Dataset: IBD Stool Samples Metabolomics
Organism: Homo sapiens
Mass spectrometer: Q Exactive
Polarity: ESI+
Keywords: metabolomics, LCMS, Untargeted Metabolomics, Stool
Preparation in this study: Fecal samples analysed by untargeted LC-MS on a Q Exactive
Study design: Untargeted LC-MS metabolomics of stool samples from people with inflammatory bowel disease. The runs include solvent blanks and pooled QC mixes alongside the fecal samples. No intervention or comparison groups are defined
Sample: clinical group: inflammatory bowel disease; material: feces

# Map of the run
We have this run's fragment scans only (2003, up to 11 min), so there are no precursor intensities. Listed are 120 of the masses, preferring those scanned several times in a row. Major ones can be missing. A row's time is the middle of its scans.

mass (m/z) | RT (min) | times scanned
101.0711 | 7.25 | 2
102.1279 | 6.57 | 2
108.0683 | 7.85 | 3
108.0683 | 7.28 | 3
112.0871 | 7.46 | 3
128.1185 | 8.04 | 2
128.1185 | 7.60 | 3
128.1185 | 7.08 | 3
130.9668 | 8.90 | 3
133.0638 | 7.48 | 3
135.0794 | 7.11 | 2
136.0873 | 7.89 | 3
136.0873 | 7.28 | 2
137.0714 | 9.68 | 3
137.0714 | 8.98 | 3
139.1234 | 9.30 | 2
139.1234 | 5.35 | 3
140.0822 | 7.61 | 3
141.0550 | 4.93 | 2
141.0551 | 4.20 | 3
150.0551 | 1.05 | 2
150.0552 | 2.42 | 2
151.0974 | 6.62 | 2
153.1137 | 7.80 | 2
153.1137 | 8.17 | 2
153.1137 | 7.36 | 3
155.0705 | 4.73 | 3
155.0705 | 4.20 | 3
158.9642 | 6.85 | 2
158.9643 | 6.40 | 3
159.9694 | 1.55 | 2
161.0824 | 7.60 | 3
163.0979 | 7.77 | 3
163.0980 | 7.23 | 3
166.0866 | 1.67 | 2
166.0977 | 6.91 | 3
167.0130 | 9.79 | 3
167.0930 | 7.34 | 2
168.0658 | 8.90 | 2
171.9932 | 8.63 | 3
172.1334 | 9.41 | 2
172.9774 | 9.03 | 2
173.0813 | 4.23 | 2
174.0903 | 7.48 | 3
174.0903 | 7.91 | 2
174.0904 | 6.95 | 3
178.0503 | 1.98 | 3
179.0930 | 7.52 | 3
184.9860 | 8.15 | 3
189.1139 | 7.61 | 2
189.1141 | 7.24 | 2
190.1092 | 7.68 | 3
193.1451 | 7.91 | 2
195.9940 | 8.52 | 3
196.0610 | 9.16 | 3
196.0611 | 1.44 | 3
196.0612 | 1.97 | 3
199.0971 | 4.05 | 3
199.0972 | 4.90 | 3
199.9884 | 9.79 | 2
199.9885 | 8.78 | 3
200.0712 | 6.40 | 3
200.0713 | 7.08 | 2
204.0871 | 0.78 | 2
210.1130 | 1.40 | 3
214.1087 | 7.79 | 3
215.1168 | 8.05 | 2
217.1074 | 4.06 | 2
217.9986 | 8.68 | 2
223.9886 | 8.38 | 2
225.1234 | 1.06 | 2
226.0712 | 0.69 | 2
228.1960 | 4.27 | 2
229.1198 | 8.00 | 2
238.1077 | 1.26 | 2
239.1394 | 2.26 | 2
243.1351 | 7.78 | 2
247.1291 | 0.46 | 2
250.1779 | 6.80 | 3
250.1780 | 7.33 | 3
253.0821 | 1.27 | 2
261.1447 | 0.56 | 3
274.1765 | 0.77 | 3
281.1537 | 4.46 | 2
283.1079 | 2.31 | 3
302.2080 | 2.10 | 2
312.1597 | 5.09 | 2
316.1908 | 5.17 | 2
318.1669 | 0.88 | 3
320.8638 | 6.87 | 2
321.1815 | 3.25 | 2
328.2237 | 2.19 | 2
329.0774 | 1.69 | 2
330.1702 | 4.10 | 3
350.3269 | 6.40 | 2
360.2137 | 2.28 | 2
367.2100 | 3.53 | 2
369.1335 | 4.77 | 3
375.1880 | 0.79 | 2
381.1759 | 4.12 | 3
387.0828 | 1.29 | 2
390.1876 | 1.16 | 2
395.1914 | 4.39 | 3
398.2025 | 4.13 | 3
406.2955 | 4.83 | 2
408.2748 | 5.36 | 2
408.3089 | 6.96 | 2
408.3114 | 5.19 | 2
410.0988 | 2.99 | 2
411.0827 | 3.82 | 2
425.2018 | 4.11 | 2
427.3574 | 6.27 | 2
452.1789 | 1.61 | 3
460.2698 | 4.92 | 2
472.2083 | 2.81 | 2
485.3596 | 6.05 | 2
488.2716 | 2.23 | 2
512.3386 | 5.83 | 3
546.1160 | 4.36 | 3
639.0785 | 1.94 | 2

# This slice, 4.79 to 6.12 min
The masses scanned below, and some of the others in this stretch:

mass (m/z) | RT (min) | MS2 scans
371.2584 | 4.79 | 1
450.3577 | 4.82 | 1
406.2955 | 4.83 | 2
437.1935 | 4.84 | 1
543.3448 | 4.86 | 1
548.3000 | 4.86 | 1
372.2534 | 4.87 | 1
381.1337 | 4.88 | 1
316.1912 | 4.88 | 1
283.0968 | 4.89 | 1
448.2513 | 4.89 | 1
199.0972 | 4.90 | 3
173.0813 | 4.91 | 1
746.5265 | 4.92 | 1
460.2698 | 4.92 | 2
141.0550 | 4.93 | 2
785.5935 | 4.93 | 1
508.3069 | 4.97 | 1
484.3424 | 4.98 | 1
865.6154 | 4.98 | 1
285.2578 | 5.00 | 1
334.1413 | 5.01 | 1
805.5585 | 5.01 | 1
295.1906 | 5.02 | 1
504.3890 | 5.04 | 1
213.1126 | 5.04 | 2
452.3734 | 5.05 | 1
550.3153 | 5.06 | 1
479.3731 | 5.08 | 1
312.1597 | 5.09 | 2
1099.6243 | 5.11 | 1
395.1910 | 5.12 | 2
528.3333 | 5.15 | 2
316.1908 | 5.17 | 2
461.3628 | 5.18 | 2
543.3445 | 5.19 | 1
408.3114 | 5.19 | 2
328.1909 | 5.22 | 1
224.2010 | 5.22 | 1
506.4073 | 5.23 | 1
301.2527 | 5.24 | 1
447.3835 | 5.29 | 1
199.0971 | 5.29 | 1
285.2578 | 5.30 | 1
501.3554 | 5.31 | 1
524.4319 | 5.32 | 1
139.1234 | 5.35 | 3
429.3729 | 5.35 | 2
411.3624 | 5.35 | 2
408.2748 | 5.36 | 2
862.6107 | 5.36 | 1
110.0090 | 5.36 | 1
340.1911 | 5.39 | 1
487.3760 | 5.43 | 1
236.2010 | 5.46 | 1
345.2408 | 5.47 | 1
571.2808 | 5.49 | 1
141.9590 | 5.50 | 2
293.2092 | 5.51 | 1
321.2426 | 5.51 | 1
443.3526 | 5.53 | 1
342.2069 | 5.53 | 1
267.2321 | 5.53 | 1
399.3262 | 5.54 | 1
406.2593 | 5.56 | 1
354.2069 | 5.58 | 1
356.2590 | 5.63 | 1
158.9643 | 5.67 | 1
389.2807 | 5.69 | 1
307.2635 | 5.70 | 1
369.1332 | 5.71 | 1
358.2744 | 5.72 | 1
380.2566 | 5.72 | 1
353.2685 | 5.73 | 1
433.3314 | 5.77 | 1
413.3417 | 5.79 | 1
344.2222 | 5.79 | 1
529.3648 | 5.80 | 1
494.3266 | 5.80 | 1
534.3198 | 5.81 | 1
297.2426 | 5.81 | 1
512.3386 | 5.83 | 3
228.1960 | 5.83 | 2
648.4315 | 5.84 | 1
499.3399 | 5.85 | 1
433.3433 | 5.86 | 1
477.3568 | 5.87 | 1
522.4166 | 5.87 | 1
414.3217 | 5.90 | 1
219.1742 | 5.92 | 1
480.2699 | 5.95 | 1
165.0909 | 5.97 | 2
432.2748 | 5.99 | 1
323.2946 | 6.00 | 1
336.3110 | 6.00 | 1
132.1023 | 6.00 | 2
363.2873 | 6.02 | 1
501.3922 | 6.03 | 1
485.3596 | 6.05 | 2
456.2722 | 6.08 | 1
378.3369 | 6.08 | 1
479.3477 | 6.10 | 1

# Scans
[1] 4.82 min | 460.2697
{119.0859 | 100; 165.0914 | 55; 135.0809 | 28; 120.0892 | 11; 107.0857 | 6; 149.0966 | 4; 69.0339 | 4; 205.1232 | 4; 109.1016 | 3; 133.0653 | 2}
Best ion formula, uncertain: C26H38NO6+. This scan alone may not settle the call.
Peak assignments:
- 165.0914 C10H13O2+
- 149.0966 C10H13O+
- 135.0809 C9H11O+
- 119.0859 C9H11+
- 107.0857 C8H11+
- 69.0339 C4H5O+

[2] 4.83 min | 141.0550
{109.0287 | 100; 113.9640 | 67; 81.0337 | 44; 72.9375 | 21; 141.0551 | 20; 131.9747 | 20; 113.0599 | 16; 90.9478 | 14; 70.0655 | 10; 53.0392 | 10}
Precursor loses CO to 113.0599, CH4O to 109.0287, C2H4O2 to 81.0337. Low-mass fragments fit 113.0599 C6H9O2+, 109.0287 C6H5O2+, 81.0337 C5H5O+, 53.0392 C4H5+. No confident formula. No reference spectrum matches.

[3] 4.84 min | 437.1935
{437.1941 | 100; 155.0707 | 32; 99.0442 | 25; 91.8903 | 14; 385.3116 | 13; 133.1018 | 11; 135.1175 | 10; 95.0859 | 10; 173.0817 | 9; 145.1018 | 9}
Best ion formula, uncertain: C24H30NaO6+. This scan alone may not settle the call.
Peak assignments:
- 437.1941 C24H30NaO6+ precursor
- 173.0817 C8H13O4+
- 155.0707 C8H11O3+
- 145.1018 C11H13+
- 135.1175 C10H15+
- 133.1018 C10H13+
- 99.0442 C5H7O2+
- 95.0859 C7H11+
Possible structures for C24H30O6 [M+Na]+ (probability):
- 26% Eplerenone, COC(=O)C1CC2=CC(=O)CCC2(C)C23OC2CC2(C)C(CCC24CCC(=O)O4)C13
- 74% something else

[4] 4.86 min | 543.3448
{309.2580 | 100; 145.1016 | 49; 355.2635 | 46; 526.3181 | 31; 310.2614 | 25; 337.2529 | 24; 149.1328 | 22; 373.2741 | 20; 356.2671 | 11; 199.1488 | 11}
Best ion formula, uncertain: C31H47N2O6+.
Peak assignments:
- 526.3181 C31H44NO6+ (loss of NH3)
- 373.2741 C24H37O3+ (loss of C7H10N2O3)
- 355.2635 C24H35O2+ (loss of C7H12N2O4)
- 337.2529 C24H33O+
- 309.2580 C23H33+
- 199.1488 C15H19+
- 149.1328 C11H17+
- 145.1016 C11H13+
Possible structures for C31H43NO6 [M+NH4]+ (probability):
- 6% Cc1ccc(OC(=O)CCC(C)C2CCC3C4CCC5CC(O)CCC5(C)C4CC(=O)C23C)c([N+](=O)[O-])c1 (in silico)
- 4% CC(CCC(=O)Nc1ccc(O)c(C(=O)O)c1)C1CCC2C3CCC4CC(O)CCC4(C)C3CC(=O)C12C (in silico)
- 90% something else

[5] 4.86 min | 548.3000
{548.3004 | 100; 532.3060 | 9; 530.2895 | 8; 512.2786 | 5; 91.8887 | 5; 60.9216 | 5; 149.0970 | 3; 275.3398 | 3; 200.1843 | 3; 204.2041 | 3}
Precursor loses H2O to 530.2895, 2 H2O to 512.2786. Formula candidates: C26H47NO9P+, score 0.41. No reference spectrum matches.

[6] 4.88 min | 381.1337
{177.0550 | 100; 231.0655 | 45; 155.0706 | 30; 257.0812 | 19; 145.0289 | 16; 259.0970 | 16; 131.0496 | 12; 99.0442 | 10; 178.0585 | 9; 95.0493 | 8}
Ion formula C22H21O6+; adduct and structure open.
Peak assignments:
- 259.0970 C15H15O4+ (loss of C7H6O2)
- 257.0812 C15H13O4+ (loss of C7H8O2)
- 231.0655 C13H11O4+ (loss of C9H10O2)
- 177.0550 C10H9O3+
- 155.0706 C8H11O3+
- 145.0289 C9H5O2+
- 131.0496 C9H7O+
- 99.0442 C5H7O2+
- 95.0493 C6H7O+

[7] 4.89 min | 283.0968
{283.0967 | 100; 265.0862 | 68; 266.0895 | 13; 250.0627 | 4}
C17H15O4+; most likely C17H14O4 as [M+H]+. No structure assigned.
Peak assignments:
- 283.0967 C17H15O4+ precursor
- 265.0862 C17H13O3+ (loss of H2O)

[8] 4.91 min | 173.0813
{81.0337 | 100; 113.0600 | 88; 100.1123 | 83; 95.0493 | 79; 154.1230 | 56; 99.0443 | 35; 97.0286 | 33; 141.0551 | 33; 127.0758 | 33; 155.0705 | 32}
Precursor loses H2O to 155.0705, CH4O to 141.0551, CH2O2 to 127.0758, C2H4O2 to 113.0600. Low-mass fragments fit 155.0705 C8H11O3+, 141.0551 C7H9O3+, 127.0758 C7H11O2+, 113.0600 C6H9O2+, 99.0443 C5H7O2+, 97.0286 C5H5O2+, 95.0493 C6H7O+, 81.0337 C5H5O+. No confident formula. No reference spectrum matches.

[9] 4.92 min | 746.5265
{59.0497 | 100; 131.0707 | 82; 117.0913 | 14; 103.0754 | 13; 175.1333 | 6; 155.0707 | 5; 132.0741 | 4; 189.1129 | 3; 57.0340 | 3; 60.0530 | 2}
C36H76NO14+; most likely C36H72O14 as [M+NH4]+. No structure assigned. Likely class: Organooxygen compounds.
Peak assignments:
- 175.1333 C9H19O3+
- 155.0707 C8H11O3+
- 131.0707 C6H11O3+
- 117.0913 C6H13O2+
- 103.0754 C5H11O2+
- 59.0497 C3H7O+
Possible structures for C36H72O14 [M+NH4]+ (probability):
- 16% CC(O)COC(C)COC(C)COC(C)COC(C)COC(C)COC(C)COC(C)COC(C)COC(C)COC(C)COCCC(=O)O
- 84% something else

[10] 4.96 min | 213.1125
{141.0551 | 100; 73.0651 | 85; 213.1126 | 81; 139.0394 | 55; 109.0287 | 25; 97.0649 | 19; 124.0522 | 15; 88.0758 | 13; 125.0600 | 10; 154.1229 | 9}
Ion formula C11H17O4+; adduct and structure open.
Peak assignments:
- 213.1126 C11H17O4+ precursor
- 141.0551 C7H9O3+ (loss of C4H8O)
- 139.0394 C7H7O3+ (loss of C4H10O)
- 125.0600 C7H9O2+ (loss of C4H8O2)
- 124.0522 C7H8O2+•
- 109.0287 C6H5O2+ (loss of C5H12O2)
- 97.0649 C6H9O+ (loss of C5H8O3)
- 73.0651 C4H9O+ (loss of C7H8O3)

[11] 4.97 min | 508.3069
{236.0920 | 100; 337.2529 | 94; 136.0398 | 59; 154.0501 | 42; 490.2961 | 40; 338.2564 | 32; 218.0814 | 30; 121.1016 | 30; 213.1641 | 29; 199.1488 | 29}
Ion formula C31H42NO5+; adduct and structure open.
Peak assignments:
- 490.2961 C31H40NO4+ (loss of H2O)
- 337.2529 C24H33O+ (loss of C7H9NO4)
- 236.0920 C12H14NO4+
- 218.0814 C12H12NO3+
- 213.1641 C16H21+
- 199.1488 C15H19+
- 154.0501 C7H8NO3+
- 136.0398 C7H6NO2+
- 121.1016 C9H13+

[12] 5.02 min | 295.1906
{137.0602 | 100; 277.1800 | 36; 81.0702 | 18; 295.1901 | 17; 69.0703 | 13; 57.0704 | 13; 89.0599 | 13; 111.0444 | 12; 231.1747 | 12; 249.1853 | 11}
Ion formula C17H27O4+; adduct and structure open.
Peak assignments:
- 295.1901 C17H27O4+ precursor
- 277.1800 C17H25O3+ (loss of H2O)
- 249.1853 C16H25O2+ (loss of CH2O2)
- 231.1747 C16H23O+ (loss of CH2O2 + H2O)
- 137.0602 C8H9O2+ (loss of C9H18O2)
- 111.0444 C6H7O2+ (loss of C11H20O2)
- 81.0702 C6H9+
- 69.0703 C5H9+
- 57.0704 C4H9+

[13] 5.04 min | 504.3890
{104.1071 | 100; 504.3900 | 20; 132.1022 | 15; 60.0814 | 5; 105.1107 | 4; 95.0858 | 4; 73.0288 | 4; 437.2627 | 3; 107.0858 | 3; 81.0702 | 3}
Best ion formula, uncertain: C27H54NO7+. This ion alone may not settle the call.
Peak assignments:
- 504.3900 C27H54NO7+ precursor
- 132.1022 C6H14NO2+
- 104.1071 C5H14NO+
- 60.0814 C3H10N+

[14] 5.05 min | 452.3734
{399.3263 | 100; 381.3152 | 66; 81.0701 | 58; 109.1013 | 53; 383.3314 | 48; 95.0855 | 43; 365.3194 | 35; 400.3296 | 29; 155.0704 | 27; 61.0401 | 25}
C27H50NO4+; most likely C27H46O4 as [M+NH4]+. No structure assigned. Likely class: Steroids and steroid derivatives.
Peak assignments:
- 399.3263 C27H43O2+ (loss of 2 H2O + NH3)
- 381.3152 C27H41O+
- 155.0704 C8H11O3+
- 109.1013 C8H13+
- 95.0855 C7H11+
- 81.0701 C6H9+

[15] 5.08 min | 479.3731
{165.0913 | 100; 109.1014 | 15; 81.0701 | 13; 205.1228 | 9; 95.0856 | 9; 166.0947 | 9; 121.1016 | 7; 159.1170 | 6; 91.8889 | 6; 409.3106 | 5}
[M+H]+ of C29H50O5; a weak lead is Cc1c(C)c2c(c(C)c1O)CCC(C)(CCCC(C)CCCC(C)(O)CCC(O)C(C)(C)O)O2 or something close to it.
Peak assignments:
- 409.3106 C28H41O2+
- 205.1228 C13H17O2+
- 165.0913 C10H13O2+
- 159.1170 C12H15+
- 121.1016 C9H13+
- 109.1014 C8H13+
- 95.0856 C7H11+
- 81.0701 C6H9+
Possible structures for C29H50O5 [M+H]+ (probability):
- 18% Cc1c(C)c2c(c(C)c1O)CCC(C)(CCCC(C)CCCC(C)(O)CCC(O)C(C)(C)O)O2
- 4% CCC(O)C(O)CCC(C)(O)CCCC(C)CCCC1(C)CCc2c(C)c(O)c(C)c(C)c2O1
- 4% Cc1c(C)c2c(c(C)c1O)CCC(C)(CCCC(CO)CCCC(CO)CCCC(C)CO)O2
- 74% something else

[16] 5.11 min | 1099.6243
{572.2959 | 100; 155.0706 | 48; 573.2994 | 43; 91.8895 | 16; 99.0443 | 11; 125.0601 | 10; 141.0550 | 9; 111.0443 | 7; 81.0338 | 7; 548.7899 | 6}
Low-mass fragments fit 155.0706 C8H11O3+, 141.0550 C7H9O3+, 125.0601 C7H9O2+, 111.0443 C6H7O2+, 99.0443 C5H7O2+, 81.0338 C5H5O+. No confident formula. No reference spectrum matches.

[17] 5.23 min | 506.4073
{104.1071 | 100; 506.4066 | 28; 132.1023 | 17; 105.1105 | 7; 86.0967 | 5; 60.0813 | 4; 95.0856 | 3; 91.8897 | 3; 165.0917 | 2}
Low-mass fragments fit 132.1023 C6H14NO2+, 104.1071 C5H14NO+. No confident formula. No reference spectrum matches.

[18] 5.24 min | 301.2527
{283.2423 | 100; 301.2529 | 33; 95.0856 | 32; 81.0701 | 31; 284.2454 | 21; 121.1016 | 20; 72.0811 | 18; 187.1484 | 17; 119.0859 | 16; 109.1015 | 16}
Ion formula C21H33O+; adduct and structure open.
Peak assignments:
- 301.2529 C21H33O+ precursor
- 283.2423 C21H31+ (loss of H2O)
- 187.1484 C14H19+ (loss of C7H14O)
- 121.1016 C9H13+ (loss of C12H20O)
- 119.0859 C9H11+ (loss of C12H22O)
- 109.1015 C8H13+ (loss of C13H20O)
- 95.0856 C7H11+
- 81.0701 C6H9+
Possible structures (probability):
- 16% 3alpha-hydroxy-5alpha-pregnan-20-one, CC(=O)C1CCC2C3CCC4CC(O)CCC4(C)C3CCC12C as [M+H-H2O]+
- 4% 5alpha-Pregn-2-en-20-one, CC(=O)C1CCC2C3CCC4CC=CCC4(C)C3CCC12C as [M+H]+
- 80% something else

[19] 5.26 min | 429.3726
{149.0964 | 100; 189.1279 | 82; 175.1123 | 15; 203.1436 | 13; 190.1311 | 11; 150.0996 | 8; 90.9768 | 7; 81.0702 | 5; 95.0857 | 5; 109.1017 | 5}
Ion formula C29H49O2+; adduct and structure open.
Peak assignments:
- 203.1436 C14H19O+
- 189.1279 C13H17O+
- 175.1123 C12H15O+
- 149.0964 C10H13O+
- 109.1017 C8H13+
- 95.0857 C7H11+
- 81.0702 C6H9+

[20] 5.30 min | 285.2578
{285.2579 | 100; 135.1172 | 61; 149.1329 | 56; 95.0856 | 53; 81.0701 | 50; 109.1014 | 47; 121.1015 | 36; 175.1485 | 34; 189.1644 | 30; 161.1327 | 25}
Ion formula C21H33+; adduct and structure open. Likely class: Steroids and steroid derivatives.
Peak assignments:
- 285.2579 C21H33+ precursor
- 189.1644 C14H21+ (loss of C7H12)
- 175.1485 C13H19+ (loss of C8H14)
- 161.1327 C12H17+ (loss of C9H16)
- 149.1329 C11H17+ (loss of C10H16)
- 135.1172 C10H15+ (loss of C11H18)
- 121.1015 C9H13+ (loss of C12H20)
- 109.1014 C8H13+ (loss of C13H20)
- 95.0856 C7H11+ (loss of C14H22)
- 81.0701 C6H9+
Possible structures (probability):
- 45% pregnanediol, CC(O)C1CCC2C3CCC4CC(O)CCC4(C)C3CCC12C as [M+H-2H2O]+
- 4% 5alpha-pregnene-3beta-ol, C=CC1CCC2C3CCC4CC(O)CCC4(C)C3CCC12C as [M+H-H2O]+
- 51% something else

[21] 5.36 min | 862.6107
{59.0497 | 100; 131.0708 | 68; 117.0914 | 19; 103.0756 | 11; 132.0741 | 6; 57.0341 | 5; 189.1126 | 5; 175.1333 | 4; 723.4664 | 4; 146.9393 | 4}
Low-mass fragments fit 131.0708 C6H11O3+, 117.0914 C6H13O2+, 103.0756 C5H11O2+, 59.0497 C3H7O+. No confident formula. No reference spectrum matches.

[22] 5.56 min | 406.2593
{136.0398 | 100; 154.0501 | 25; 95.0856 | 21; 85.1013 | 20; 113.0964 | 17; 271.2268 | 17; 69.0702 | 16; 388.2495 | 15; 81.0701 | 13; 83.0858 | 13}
C23H36NO5+; most likely C23H35NO5 as [M+H]+. No structure assigned. Likely class: Benzene and substituted derivatives.
Peak assignments:
- 388.2495 C23H34NO4+ (loss of H2O)
- 271.2268 C16H31O3+ (loss of C7H5NO2)
- 154.0501 C7H8NO3+
- 136.0398 C7H6NO2+
- 113.0964 C7H13O+
- 95.0856 C7H11+
- 85.1013 C6H13+
- 83.0858 C6H11+
- 81.0701 C6H9+
- 69.0702 C5H9+

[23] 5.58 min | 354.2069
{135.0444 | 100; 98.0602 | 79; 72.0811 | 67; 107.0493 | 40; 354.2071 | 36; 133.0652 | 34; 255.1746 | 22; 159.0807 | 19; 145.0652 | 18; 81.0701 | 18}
Ion formula C22H28NO3+; adduct and structure open.
Peak assignments:
- 354.2071 C22H28NO3+ precursor
- 255.1746 C18H23O+ (loss of C4H5NO2)
- 159.0807 C11H11O+ (loss of C11H17NO2)
- 145.0652 C10H9O+
- 135.0444 C8H7O2+
- 133.0652 C9H9O+
- 107.0493 C7H7O+
- 98.0602 C5H8NO+
- 81.0701 C6H9+
- 72.0811 C4H10N+

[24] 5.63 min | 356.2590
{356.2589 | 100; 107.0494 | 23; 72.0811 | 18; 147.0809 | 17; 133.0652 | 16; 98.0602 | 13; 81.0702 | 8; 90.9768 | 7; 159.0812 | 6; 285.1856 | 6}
C23H34NO2+; most likely C23H33NO2 as [M+H]+. No structure assigned.
Peak assignments:
- 356.2589 C23H34NO2+ precursor
- 285.1856 C19H25O2+ (loss of C4H9N)
- 159.0812 C11H11O+ (loss of C12H23NO)
- 147.0809 C10H11O+
- 133.0652 C9H9O+
- 107.0494 C7H7O+
- 98.0602 C5H8NO+
- 81.0702 C6H9+
- 72.0811 C4H10N+

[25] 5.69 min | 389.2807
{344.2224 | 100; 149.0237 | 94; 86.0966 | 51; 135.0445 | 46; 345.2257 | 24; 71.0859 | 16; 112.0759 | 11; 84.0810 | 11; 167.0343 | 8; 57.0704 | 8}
C23H37N2O3+; most likely C23H33NO3 as [M+NH4]+. No structure assigned.
Peak assignments:
- 344.2224 C21H30NO3+ (loss of C2H7N)
- 149.0237 C8H5O3+
- 135.0445 C8H7O2+
- 112.0759 C6H10NO+
- 86.0966 C5H12N+
- 84.0810 C5H10N+
- 71.0859 C5H11+
- 57.0704 C4H9+
Possible structures for C23H33NO3 [M+NH4]+ (probability):
- 21% 11-(1,3-benzodioxol-5-yl)-1-piperidin-1-ylundec-10-en-1-one, O=C(CCCCCCCCC=Cc1ccc2c(c1)OCO2)N1CCCCC1 (in silico)
- 79% something else

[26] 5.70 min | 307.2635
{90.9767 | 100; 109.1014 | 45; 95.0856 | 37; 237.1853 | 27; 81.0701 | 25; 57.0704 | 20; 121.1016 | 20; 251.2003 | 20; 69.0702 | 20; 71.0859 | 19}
C20H35O2+; most likely C20H34O2 as [M+H]+. No structure assigned.
Peak assignments:
- 251.2003 C16H27O2+ (loss of C4H8)
- 237.1853 C15H25O2+ (loss of C5H10)
- 121.1016 C9H13+ (loss of C11H22O2)
- 109.1014 C8H13+ (loss of C12H22O2)
- 95.0856 C7H11+
- 81.0701 C6H9+
- 71.0859 C5H11+
- 69.0702 C5H9+
- 57.0704 C4H9+

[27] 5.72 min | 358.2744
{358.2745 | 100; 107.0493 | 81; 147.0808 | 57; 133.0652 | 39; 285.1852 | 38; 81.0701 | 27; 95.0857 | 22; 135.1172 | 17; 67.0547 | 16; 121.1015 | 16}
C23H36NO2+; most likely C23H35NO2 as [M+H]+. No structure assigned.
Peak assignments:
- 358.2745 C23H36NO2+ precursor
- 285.1852 C19H25O2+ (loss of C4H11N)
- 147.0808 C10H11O+
- 135.1172 C10H15+
- 133.0652 C9H9O+
- 121.1015 C9H13+
- 107.0493 C7H7O+
- 95.0857 C7H11+
- 81.0701 C6H9+
- 67.0547 C5H7+
Possible structures for C23H35NO2 [M+H]+ (probability):
- 21% CC(C)CNC(=O)C=CC=CCCCCCCCCc1ccc(O)cc1 (in silico)
- 79% something else

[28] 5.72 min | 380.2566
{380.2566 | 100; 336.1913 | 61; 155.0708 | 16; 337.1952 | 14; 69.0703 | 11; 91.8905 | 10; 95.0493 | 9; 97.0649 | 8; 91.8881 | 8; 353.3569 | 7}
Appears at about the same time as scan 27, and the two masses fit one molecule, C23H35NO2, as [M+H]+ there and [M+Na]+ here. Going by this scan only: Best ion formula, uncertain: C20H39KNO3+. This ion alone may not settle the call.

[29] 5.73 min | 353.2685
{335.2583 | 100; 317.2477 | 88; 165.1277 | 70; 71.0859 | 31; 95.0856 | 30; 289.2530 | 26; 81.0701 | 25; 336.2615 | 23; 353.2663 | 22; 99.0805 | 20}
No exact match. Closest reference: FA 18:2;O ([M+H]+ 297.2424), shifted by +56.0262 (+C3H4O). Ion C21H37O4+, neutral C21H36O4. The formula is firmer than the structure.
Peak assignments:
- 353.2663 C21H37O4+ precursor
- 335.2583 C21H35O3+ (loss of H2O)
- 317.2477 C21H33O2+ (loss of 2 H2O)
- 289.2530 C20H33O+ (loss of CH2O2 + H2O)
- 165.1277 C11H17O+ (loss of C10H20O3)
- 99.0805 C6H11O+
- 95.0856 C7H11+
- 81.0701 C6H9+
- 71.0859 C5H11+

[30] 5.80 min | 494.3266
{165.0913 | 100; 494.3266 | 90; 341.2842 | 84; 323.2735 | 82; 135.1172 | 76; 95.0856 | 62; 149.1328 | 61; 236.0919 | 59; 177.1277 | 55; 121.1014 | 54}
Best ion formula, uncertain: C31H44NO4+.
Peak assignments:
- 494.3266 C31H44NO4+ precursor
- 341.2842 C24H37O+ (loss of C7H7NO3)
- 323.2735 C24H35+ (loss of C7H9NO4)
- 236.0919 C12H14NO4+
- 177.1277 C12H17O+
- 165.0913 C10H13O2+
- 149.1328 C11H17+
- 135.1172 C10H15+
- 121.1014 C9H13+
- 95.0856 C7H11+

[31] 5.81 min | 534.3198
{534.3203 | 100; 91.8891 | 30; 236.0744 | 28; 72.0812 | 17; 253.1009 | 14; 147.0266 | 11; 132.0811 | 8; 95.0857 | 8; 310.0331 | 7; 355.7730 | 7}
Ion formula C31H45NNaO5+; adduct and structure open. This ion alone may not settle the call.

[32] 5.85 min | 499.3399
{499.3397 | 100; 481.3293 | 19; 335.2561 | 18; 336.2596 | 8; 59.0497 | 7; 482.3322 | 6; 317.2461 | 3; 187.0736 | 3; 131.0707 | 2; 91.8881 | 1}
C29H48NaO5+; most likely C29H48O5 as [M+Na]+. No structure assigned. Likely class: Prenol lipids.
Peak assignments:
- 499.3397 C29H48NaO5+ precursor
- 481.3293 C29H46NaO4+ (loss of H2O)
- 335.2561 C19H36NaO3+ (loss of C10H12O2)
- 317.2461 C19H34NaO2+ (loss of C10H14O3)
- 187.0736 C10H12NaO2+
- 131.0707 C6H11O3+
- 59.0497 C3H7O+
Possible structures for C29H48O5 [M+Na]+ (probability):
- 20% CC1=C(C)C(=O)C(CCC(C)(O)CCCC(C)CCCC(C)CCCC(C)C(=O)O)=C(C)C1=O
- 14% Cc1c(C)c2c(c(C)c1O)CCC(C)(CCCC(C)CCCC(C)(O)CCCC(C)C(=O)O)O2 (in silico)
- 66% something else

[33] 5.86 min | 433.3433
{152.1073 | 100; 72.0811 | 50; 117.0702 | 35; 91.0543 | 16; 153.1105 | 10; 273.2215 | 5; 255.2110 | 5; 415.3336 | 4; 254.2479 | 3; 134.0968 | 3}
C26H45N2O3+; most likely C26H44N2O3 as [M+H]+. No structure assigned.
Peak assignments:
- 415.3336 C26H43N2O2+ (loss of H2O)
- 273.2215 C19H29O+ (loss of C7H16N2O2)
- 255.2110 C19H27+ (loss of C7H18N2O3)
- 152.1073 C9H14NO+
- 117.0702 C9H9+
- 91.0543 C7H7+
- 72.0811 C4H10N+
Possible structures for C26H44N2O3 [M+H]+ (probability):
- 22% CCCCCCCCCCCC(=O)NC(C(=O)NC(CO)Cc1ccccc1)C(C)C (in silico)
- 78% something else

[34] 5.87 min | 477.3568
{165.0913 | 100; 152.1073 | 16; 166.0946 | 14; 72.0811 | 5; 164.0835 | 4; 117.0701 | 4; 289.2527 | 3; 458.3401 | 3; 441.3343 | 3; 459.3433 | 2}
Elutes with scan 32, and together they fit one molecule, C29H48O5, as [M+Na]+ there and [M+H]+ here. So this ion is probably C29H49O5+.
Peak assignments:
- 165.0913 C10H13O2+

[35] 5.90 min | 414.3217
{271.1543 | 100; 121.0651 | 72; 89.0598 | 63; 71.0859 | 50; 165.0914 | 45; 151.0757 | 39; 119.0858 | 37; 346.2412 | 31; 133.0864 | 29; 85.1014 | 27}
Ion formula C23H44NO5+; adduct and structure open.
Peak assignments:
- 271.1543 C14H23O5+ (loss of C9H21N)
- 165.0914 C10H13O2+
- 151.0757 C9H11O2+
- 121.0651 C8H9O+
- 119.0858 C9H11+
- 85.1014 C6H13+
- 71.0859 C5H11+

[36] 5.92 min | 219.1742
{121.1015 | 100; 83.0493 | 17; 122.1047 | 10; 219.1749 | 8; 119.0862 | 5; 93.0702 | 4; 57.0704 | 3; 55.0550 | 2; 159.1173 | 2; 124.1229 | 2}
Ion formula C15H23O+; adduct and structure open.
Peak assignments:
- 219.1749 C15H23O+ precursor
- 121.1015 C9H13+ (loss of C6H10O)
- 119.0862 C9H11+ (loss of C6H12O)
- 93.0702 C7H9+ (loss of C8H14O)
- 83.0493 C5H7O+ (loss of C10H16)
Possible structures for C15H22O [M+H]+ (probability):
- 43% Curlone, C=C1C=CC(C(C)CC(=O)C=C(C)C)CC1
- 57% something else

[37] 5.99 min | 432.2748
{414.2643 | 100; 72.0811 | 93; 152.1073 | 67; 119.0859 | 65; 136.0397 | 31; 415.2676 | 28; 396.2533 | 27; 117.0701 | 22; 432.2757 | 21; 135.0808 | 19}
C25H38NO5+; most likely C25H37NO5 as [M+H]+. No structure assigned.
Peak assignments:
- 432.2757 C25H38NO5+ precursor
- 414.2643 C25H36NO4+ (loss of H2O)
- 396.2533 C25H34NO3+ (loss of 2 H2O)
- 152.1073 C9H14NO+
- 136.0397 C7H6NO2+
- 135.0808 C9H11O+
- 119.0859 C9H11+
- 117.0701 C9H9+
- 72.0811 C4H10N+

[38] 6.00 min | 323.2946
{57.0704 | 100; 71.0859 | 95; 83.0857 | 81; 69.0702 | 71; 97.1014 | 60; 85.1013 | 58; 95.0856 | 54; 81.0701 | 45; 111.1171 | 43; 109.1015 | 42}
Ion formula C21H39O2+; adduct and structure open.
Peak assignments:
- 111.1171 C8H15+
- 109.1015 C8H13+
- 97.1014 C7H13+
- 95.0856 C7H11+
- 85.1013 C6H13+
- 83.0857 C6H11+
- 81.0701 C6H9+
- 71.0859 C5H11+
- 69.0702 C5H9+
- 57.0704 C4H9+

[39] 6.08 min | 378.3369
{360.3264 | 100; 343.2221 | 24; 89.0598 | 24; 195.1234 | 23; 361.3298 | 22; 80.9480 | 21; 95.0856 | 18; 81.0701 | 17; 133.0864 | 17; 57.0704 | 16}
Ion formula C24H44NO2+; adduct and structure open.
Peak assignments:
- 360.3264 C24H42NO+ (loss of H2O)
- 95.0856 C7H11+
- 81.0701 C6H9+
- 57.0704 C4H9+

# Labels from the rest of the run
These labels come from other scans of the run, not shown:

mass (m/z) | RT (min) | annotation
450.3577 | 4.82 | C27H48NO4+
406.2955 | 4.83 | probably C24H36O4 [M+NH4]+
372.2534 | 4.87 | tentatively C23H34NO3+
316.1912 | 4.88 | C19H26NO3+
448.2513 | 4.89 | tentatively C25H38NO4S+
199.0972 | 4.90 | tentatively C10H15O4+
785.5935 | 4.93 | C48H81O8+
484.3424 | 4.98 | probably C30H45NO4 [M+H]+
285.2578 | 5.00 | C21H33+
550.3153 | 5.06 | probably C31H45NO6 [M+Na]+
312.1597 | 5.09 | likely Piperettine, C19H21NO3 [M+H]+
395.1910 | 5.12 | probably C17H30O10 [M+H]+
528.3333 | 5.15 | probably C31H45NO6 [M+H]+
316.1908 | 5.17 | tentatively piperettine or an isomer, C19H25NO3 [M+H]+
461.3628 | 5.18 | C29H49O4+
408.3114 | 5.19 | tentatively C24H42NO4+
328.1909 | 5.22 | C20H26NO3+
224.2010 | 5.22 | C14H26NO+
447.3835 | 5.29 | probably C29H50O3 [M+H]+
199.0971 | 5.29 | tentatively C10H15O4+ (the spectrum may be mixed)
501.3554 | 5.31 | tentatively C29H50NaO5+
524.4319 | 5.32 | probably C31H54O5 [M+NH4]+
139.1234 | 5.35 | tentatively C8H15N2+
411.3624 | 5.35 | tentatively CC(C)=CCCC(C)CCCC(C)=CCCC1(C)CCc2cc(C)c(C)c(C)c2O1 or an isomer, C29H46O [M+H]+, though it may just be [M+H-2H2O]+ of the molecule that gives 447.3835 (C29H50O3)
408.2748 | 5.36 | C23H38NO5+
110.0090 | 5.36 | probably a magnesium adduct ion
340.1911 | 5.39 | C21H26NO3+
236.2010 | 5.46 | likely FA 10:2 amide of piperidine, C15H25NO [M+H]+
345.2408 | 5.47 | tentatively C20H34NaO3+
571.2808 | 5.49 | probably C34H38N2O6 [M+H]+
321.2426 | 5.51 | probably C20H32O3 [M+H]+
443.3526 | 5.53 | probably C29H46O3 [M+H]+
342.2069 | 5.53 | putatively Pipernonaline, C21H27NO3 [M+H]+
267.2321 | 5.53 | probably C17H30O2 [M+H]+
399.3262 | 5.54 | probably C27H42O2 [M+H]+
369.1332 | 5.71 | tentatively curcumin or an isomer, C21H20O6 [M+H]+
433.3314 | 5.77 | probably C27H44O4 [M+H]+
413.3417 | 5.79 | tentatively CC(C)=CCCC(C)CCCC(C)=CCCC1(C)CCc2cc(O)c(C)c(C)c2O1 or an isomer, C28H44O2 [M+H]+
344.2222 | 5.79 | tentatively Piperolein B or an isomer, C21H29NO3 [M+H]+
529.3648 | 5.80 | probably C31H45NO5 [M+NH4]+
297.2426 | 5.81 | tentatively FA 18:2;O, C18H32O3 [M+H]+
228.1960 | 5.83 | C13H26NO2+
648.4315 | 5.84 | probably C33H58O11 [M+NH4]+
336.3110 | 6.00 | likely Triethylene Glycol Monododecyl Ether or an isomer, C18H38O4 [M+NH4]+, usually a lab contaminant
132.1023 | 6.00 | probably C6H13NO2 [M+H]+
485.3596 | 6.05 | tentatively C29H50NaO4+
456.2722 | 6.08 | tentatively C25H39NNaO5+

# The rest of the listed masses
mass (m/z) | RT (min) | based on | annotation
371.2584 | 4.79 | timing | probably [M+H-H2O]+ of the molecule that gives 406.2955 (C24H36O4)
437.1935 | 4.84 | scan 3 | tentatively C24H30NaO6+
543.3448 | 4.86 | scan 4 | tentatively C31H47N2O6+
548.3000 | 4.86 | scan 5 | not assigned
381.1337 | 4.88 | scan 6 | C22H21O6+
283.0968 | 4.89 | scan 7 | probably C17H14O4 [M+H]+
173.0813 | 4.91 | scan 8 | not assigned
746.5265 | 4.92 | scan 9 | probably C36H72O14 [M+NH4]+
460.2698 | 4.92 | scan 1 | tentatively C26H38NO6+
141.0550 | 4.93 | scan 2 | not assigned
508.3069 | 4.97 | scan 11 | C31H42NO5+
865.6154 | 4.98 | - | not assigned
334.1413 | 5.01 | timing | probably [M+Na]+ of the molecule that gives 312.1597 (likely Piperettine)
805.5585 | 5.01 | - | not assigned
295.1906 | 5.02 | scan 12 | C17H27O4+
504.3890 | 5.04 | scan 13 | tentatively C27H54NO7+
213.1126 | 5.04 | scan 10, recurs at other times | C11H17O4+ (perhaps background, or a peak's tail)
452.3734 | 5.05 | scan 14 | probably C27H46O4 [M+NH4]+
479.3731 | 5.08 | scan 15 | tentatively Cc1c(C)c2c(c(C)c1O)CCC(C)(CCCC(C)CCCC(C)(O)CCC(O)C(C)(C)O)O2 or an isomer, C29H50O5 [M+H]+
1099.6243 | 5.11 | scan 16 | not assigned
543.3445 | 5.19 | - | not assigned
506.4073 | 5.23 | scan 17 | not assigned
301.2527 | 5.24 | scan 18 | C21H33O+
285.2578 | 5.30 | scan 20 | C21H33+
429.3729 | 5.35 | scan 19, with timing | probably [M+H-H2O]+ of the molecule that gives 447.3835 (C29H50O3)
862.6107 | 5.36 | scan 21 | not assigned
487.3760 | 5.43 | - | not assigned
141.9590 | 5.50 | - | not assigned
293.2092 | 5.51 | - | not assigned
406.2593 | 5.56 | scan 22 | probably C23H35NO5 [M+H]+
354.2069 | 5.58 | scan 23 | C22H28NO3+
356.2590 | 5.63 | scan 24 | probably C23H33NO2 [M+H]+
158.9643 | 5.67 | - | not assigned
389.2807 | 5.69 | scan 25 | probably C23H33NO3 [M+NH4]+
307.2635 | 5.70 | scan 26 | probably C20H34O2 [M+H]+
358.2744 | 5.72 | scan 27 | probably C23H35NO2 [M+H]+
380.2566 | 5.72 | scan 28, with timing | tentatively C20H39KNO3+, though it may just be [M+Na]+ of the molecule that gives 358.2744 (C23H35NO2)
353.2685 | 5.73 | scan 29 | probably C21H36O4 [M+H]+
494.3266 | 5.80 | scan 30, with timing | probably [M+H-H2O]+ of the molecule that gives 529.3648 (C31H45NO5)
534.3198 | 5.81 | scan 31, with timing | probably [M+Na]+ of the molecule that gives 529.3648 (C31H45NO5)
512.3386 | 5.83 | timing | probably [M+H]+ of the molecule that gives 529.3648 (C31H45NO5)
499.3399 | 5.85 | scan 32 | probably C29H48O5 [M+Na]+
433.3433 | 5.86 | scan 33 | probably C26H44N2O3 [M+H]+
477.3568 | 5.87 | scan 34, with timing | probably [M+H]+ of the molecule that gives 499.3399 (C29H48O5)
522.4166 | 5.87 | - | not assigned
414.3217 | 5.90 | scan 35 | C23H44NO5+
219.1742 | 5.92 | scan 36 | C15H23O+
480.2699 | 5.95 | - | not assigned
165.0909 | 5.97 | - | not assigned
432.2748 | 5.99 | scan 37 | probably C25H37NO5 [M+H]+
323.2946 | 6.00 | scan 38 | C21H39O2+
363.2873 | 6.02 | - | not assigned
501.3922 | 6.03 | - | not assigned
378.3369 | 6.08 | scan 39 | C24H44NO2+
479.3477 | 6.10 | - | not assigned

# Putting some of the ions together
- At 4.83 min, 2 masses probably come from one molecule, C24H36O4: 406.2955 [M+NH4]+ and 371.2584 [M+H-H2O]+.
- At 5.09 min, 2 masses probably come from one molecule, likely Piperettine (C19H21NO3): 312.1597 [M+H]+ and 334.1413 [M+Na]+.
- At 5.29 min, 2 masses probably come from one molecule, C29H50O3: 447.3835 [M+H]+ and 429.3729 [M+H-H2O]+.
- At 5.80 min, 4 masses probably come from one molecule, C31H45NO5: 529.3648 [M+NH4]+, 512.3386 [M+H]+, 534.3198 [M+Na]+ and 494.3266 [M+H-H2O]+.
- At 5.85 min, 2 masses probably come from one molecule, C29H48O5: 499.3399 [M+Na]+ and 477.3568 [M+H]+.